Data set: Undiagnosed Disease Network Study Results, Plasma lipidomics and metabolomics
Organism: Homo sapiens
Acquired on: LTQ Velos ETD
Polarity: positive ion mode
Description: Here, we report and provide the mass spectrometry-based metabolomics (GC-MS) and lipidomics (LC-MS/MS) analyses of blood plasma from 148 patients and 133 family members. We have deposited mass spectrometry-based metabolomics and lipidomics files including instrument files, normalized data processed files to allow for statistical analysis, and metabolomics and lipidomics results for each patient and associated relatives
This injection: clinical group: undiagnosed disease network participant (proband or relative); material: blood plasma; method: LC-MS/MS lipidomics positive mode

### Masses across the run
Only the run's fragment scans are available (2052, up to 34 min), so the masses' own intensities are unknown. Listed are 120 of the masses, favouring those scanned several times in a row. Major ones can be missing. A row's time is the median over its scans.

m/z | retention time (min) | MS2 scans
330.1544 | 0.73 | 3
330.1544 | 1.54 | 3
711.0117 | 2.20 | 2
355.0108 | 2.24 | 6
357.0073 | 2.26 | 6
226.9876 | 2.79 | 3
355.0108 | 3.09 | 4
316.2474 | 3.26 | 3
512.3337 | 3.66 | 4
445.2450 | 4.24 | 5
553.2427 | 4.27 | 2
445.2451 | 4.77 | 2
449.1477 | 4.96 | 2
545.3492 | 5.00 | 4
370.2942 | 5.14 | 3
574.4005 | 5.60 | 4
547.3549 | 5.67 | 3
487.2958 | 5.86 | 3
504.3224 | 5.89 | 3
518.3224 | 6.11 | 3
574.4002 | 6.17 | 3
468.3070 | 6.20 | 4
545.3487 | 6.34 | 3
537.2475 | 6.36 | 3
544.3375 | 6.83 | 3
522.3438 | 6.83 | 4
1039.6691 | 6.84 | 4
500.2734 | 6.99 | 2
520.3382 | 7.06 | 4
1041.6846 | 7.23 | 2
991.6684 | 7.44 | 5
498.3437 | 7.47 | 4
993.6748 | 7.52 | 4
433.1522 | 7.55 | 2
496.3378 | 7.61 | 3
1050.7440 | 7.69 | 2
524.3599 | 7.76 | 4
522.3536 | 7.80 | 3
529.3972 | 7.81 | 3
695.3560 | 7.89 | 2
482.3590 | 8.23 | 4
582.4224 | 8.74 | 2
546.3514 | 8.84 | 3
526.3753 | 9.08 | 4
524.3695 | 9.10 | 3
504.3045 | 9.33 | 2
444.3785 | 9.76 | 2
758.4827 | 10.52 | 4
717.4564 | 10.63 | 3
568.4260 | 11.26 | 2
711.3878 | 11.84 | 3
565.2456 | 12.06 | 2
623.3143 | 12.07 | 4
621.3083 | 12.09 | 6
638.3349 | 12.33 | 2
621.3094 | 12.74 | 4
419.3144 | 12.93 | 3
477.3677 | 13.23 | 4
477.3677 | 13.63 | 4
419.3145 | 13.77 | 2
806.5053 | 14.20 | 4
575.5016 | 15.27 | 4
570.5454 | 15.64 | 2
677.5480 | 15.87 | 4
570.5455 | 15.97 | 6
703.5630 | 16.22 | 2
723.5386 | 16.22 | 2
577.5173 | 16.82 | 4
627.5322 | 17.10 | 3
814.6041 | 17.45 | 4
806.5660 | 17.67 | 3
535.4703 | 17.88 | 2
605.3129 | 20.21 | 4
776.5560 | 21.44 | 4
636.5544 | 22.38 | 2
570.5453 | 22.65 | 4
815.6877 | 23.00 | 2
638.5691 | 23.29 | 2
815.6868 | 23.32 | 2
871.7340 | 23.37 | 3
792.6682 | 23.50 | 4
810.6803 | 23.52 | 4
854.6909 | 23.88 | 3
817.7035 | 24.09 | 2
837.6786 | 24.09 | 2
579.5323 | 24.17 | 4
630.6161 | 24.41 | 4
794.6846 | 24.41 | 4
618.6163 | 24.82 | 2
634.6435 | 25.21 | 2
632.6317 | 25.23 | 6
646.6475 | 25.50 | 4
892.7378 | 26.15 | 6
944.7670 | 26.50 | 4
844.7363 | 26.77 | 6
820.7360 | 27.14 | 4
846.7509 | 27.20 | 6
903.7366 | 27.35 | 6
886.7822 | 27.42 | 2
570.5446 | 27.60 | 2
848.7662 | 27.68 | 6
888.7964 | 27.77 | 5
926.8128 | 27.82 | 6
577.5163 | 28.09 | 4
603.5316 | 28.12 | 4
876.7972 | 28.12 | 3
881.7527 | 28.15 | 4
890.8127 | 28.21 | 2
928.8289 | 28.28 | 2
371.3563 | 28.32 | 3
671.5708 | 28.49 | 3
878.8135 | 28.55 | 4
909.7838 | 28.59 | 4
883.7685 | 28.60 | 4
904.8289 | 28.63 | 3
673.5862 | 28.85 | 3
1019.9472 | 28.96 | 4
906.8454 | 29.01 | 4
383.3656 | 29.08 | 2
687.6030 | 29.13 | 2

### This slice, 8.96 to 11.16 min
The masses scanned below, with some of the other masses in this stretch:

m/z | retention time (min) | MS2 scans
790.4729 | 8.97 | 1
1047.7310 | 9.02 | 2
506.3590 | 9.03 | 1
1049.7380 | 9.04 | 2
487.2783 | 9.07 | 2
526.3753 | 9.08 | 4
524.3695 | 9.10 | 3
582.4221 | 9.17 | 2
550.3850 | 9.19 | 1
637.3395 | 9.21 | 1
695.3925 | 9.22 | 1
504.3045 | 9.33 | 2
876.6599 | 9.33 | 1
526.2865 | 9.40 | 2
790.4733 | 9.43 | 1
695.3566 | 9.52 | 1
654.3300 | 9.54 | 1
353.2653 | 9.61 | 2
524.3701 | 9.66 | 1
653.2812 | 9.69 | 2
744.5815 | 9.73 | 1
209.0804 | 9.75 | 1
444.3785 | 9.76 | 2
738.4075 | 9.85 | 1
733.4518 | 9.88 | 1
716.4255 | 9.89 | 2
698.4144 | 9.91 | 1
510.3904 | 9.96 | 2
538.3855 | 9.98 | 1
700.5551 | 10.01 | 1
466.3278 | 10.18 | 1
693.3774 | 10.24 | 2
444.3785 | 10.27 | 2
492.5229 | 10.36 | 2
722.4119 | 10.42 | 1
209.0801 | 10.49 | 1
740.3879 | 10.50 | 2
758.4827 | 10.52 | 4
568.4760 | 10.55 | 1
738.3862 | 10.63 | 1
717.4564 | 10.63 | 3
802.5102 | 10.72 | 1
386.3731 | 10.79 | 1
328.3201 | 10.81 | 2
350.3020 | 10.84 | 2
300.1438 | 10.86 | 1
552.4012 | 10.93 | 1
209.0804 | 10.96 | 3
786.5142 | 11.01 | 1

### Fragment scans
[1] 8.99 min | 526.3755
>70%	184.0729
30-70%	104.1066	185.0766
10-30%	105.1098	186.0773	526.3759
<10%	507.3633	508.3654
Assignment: The ion is C26H55NO7P+. What was isolated is the M+2 isotope of that ion. Confidence 0.96.

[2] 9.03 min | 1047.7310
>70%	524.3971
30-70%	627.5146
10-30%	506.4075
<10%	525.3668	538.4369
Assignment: Tentative composition C52H109N2O14P2+. Another ion of the same compound would help confirm this. Some main peaks are unassigned, so the spectrum may be mixed.

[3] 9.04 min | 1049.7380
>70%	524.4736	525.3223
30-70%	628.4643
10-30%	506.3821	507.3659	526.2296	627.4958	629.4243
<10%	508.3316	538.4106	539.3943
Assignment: The ion is C52H109N2O14P2+. What was isolated is the M+2 isotope of that ion.

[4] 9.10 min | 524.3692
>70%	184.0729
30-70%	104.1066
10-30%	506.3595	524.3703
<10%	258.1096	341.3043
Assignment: Lipid: LPC 18:0 (C26H54NO7P, [M+H]+). Branching and the place of the chain on the backbone are not determined.
Fragment ions: m/z 524.3703 C26H55NO7P+ precursor; m/z 506.3595 C26H53NO6P+ (H2O lost); m/z 184.0729 C5H15NO4P+; m/z 104.1066 C5H14NO+

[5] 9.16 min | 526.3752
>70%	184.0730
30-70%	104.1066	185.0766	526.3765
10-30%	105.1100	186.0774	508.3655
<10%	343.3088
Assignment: The ion is C26H55NO7P+. What was isolated is the M+2 isotope of that ion. Confidence 0.91.

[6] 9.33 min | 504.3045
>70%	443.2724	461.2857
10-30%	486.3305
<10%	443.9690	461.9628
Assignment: The ion is C23H48NNaO7P+. This scan alone may not settle the call. Some main peaks are unassigned, so the spectrum may be mixed.

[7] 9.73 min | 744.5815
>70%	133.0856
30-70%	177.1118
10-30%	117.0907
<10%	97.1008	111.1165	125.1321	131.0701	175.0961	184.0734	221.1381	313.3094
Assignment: Tentatively CCCCCCCCCCCCCCCCOCCOCCOCCOCCOCCOCCOCCOCCOCCOCCOCCO or a related isomer (C38H78O12, [M+NH4]+). Confidence 0.62.
Fragment ions: m/z 177.1118 C8H17O4+; m/z 133.0856 C6H13O3+; m/z 131.0701 C6H11O3+; m/z 117.0907 C6H13O2+; m/z 111.1165 C8H15+; m/z 97.1008 C7H13+

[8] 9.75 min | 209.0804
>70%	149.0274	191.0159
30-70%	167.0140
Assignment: Tentative composition C11H13O4+. This scan alone may not settle the call. Some main peaks are unassigned, so the spectrum may be mixed.

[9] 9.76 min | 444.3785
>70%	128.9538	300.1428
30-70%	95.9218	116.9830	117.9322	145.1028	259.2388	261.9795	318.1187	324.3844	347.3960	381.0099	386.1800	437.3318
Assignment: Likely siloxane background ion. This scan alone may not settle the call. Confidence 0.93.

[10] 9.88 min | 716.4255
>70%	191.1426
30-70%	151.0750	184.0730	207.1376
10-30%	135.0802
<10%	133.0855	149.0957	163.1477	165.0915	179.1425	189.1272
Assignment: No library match. Candidate ion formulas, none certain: C40H63NO8P+ 0.22. Small ions: 163.1477 C12H19+, 149.0957 C10H13O+, 135.0802 C9H11O+.

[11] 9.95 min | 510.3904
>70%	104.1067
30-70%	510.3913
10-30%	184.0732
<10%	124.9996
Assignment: Likely the lipid LPC O-18:0 (C26H56NO6P, [M+H]+). Confidence 0.75.
Fragment ions: m/z 510.3913 C26H57NO6P+ precursor; m/z 184.0732 C5H15NO4P+; m/z 104.1067 C5H14NO+

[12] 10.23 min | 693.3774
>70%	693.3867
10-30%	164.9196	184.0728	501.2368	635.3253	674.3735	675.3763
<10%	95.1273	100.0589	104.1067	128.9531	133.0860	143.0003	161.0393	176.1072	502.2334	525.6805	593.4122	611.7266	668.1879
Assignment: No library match. No formula scored well. Small ions: 133.0860 C6H13O3+, 104.1067 C5H14NO+. Possible markers: 133.0860 (polyethylene glycol unit), 104.1067 (choline).

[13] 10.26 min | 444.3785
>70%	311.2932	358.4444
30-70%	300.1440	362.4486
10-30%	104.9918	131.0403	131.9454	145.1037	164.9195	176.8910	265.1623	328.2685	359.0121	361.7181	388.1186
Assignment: Likely siloxane background ion. This scan alone may not settle the call. Confidence 0.93.

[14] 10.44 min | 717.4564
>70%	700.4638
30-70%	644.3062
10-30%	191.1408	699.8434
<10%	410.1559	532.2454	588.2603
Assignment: Tentative composition C42H61N4O6+. This scan alone may not settle the call. Some main peaks are unassigned, so the spectrum may be mixed.

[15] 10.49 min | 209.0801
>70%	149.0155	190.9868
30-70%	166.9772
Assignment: Tentative composition C11H13O4+. Some main peaks are unassigned, so the spectrum may be mixed.

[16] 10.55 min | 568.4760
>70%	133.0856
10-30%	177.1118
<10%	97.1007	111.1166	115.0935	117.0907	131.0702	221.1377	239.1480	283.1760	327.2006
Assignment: Tentatively CCCCCCCCCCCCCCCCOCCOCCOCCOCCOCCOCCOCCO or a related isomer (C30H62O8, [M+NH4]+). Confidence 0.64.
Fragment ions: m/z 117.0907 C6H13O2+; m/z 111.1166 C8H15+; m/z 97.1007 C7H13+

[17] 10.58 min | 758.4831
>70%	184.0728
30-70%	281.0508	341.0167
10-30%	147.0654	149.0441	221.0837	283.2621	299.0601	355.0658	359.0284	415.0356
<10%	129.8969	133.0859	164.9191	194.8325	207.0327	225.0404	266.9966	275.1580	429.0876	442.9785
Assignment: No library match. No formula scored well. Small ions: 149.0441 C5H9O5+, 133.0859 C6H13O3+.

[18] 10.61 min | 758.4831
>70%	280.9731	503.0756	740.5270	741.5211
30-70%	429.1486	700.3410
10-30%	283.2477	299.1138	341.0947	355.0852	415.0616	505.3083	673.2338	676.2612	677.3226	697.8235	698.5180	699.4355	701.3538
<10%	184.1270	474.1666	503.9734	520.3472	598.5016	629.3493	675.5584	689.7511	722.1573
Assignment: Tentative composition C44H64N5O6+. Another ion of the same compound would help confirm this.

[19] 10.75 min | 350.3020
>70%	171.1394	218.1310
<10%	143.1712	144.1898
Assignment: The ion is C20H41NNaO2+. Another ion of the same compound would help confirm this.

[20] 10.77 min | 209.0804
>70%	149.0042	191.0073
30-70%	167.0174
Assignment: Tentative composition C11H13O4+. This scan alone may not settle the call. Some main peaks are unassigned, so the spectrum may be mixed.

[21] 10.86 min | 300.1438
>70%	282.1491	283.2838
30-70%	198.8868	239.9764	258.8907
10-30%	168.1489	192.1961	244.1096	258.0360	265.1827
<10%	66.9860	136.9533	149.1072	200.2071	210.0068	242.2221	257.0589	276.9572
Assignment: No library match. No formula scored well. Small ions: 168.1489 C9H18N3+, 149.1072 C9H13N2+.

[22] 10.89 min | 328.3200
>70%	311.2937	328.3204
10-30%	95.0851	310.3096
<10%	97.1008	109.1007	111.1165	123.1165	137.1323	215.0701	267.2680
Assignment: Likely NAE 18:0, CCCCCCCCCCCCCCCCCC(=O)NCCO or a close isomer (C20H41NO2, [M+H]+). Confidence 0.70. Class: Organonitrogen compounds.
Fragment ions: m/z 328.3204 C20H42NO2+ precursor; m/z 311.2937 C20H39O2+ (NH3 lost); m/z 310.3096 C20H40NO+ (H2O lost); m/z 267.2680 C18H35O+ (C2H7NO lost); m/z 123.1165 C9H15+; m/z 109.1007 C8H13+; m/z 97.1008 C7H13+; m/z 95.0851 C7H11+

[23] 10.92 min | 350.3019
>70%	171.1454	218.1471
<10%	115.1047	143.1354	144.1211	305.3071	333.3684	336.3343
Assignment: Elutes with scan 22, and together they fit one molecule, C20H41NO2, as [M+H]+ there and [M+Na]+ here. The ion is then C20H41NNaO2+.

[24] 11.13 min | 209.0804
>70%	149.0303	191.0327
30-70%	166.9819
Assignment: Tentative composition C11H13O4+. This scan alone may not settle the call. Some main peaks are unassigned, so the spectrum may be mixed.

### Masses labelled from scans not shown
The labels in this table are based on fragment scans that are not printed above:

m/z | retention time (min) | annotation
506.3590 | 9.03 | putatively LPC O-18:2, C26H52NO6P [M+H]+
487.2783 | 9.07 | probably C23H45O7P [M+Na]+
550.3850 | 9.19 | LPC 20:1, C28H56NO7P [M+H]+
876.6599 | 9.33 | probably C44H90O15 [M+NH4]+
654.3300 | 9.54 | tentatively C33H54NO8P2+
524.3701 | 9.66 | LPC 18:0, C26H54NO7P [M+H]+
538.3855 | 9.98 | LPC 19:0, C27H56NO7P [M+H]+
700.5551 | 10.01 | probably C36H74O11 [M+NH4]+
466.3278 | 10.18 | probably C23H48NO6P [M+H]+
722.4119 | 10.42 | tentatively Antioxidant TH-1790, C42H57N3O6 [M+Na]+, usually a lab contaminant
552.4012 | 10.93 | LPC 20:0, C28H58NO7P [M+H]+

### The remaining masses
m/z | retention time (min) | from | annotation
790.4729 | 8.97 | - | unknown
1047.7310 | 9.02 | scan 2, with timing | probably [2M+H]+ of the molecule that gives 524.3695 (LPC 18:0)
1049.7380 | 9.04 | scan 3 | perhaps an isotope peak of C52H109N2O14P2+
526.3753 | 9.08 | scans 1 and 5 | perhaps an isotope peak of C26H55NO7P+
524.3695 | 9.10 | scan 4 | LPC 18:0, C26H54NO7P [M+H]+
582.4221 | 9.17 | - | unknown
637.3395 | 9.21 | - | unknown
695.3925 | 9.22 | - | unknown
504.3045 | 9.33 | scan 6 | probably C23H48NNaO7P+ (the spectrum may be mixed)
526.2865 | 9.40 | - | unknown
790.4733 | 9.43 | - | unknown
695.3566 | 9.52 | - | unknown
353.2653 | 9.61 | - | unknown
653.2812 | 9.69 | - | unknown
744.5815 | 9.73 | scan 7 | tentatively CCCCCCCCCCCCCCCCOCCOCCOCCOCCOCCOCCOCCOCCOCCOCCOCCO or an isomer, C38H78O12 [M+NH4]+, usually a lab contaminant
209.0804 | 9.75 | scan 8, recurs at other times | tentatively C11H13O4+ (the spectrum may be mixed) (perhaps background, or a peak's tail)
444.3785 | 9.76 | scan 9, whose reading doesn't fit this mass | unknown
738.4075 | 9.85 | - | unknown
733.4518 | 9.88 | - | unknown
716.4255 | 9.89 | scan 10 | unknown
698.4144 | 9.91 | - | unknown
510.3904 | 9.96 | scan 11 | likely LPC O-18:0, C26H56NO6P [M+H]+
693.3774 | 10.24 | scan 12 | unknown
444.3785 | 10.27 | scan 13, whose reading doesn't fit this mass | unknown
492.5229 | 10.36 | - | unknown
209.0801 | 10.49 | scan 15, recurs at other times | tentatively C11H13O4+ (the spectrum may be mixed) (perhaps background, or a peak's tail)
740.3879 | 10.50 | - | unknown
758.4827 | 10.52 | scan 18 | tentatively C44H64N5O6+
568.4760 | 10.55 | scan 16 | tentatively CCCCCCCCCCCCCCCCOCCOCCOCCOCCOCCOCCOCCO or an isomer, C30H62O8 [M+NH4]+, usually a lab contaminant
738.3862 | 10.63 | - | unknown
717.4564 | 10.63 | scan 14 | tentatively C42H61N4O6+ (the spectrum may be mixed)
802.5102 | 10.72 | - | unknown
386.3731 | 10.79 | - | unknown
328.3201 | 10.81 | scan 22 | likely NAE 18:0 or an isomer, C20H41NO2 [M+H]+
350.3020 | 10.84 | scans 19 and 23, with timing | probably [M+Na]+ of the molecule that gives 328.3201 (likely NAE 18:0 or an isomer)
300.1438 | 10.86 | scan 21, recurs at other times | unknown (perhaps background, or a peak's tail)
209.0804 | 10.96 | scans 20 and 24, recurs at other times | tentatively C11H13O4+ (the spectrum may be mixed) (perhaps background, or a peak's tail)
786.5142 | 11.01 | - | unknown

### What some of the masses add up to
- At 9.10 min, 2 masses probably come from one molecule, LPC 18:0 (C26H54NO7P): 524.3695 [M+H]+ and 1047.7310 [2M+H]+.
- At 10.81 min, 2 masses probably come from one molecule, likely NAE 18:0 or an isomer (C20H41NO2): 328.3201 [M+H]+ and 350.3020 [M+Na]+.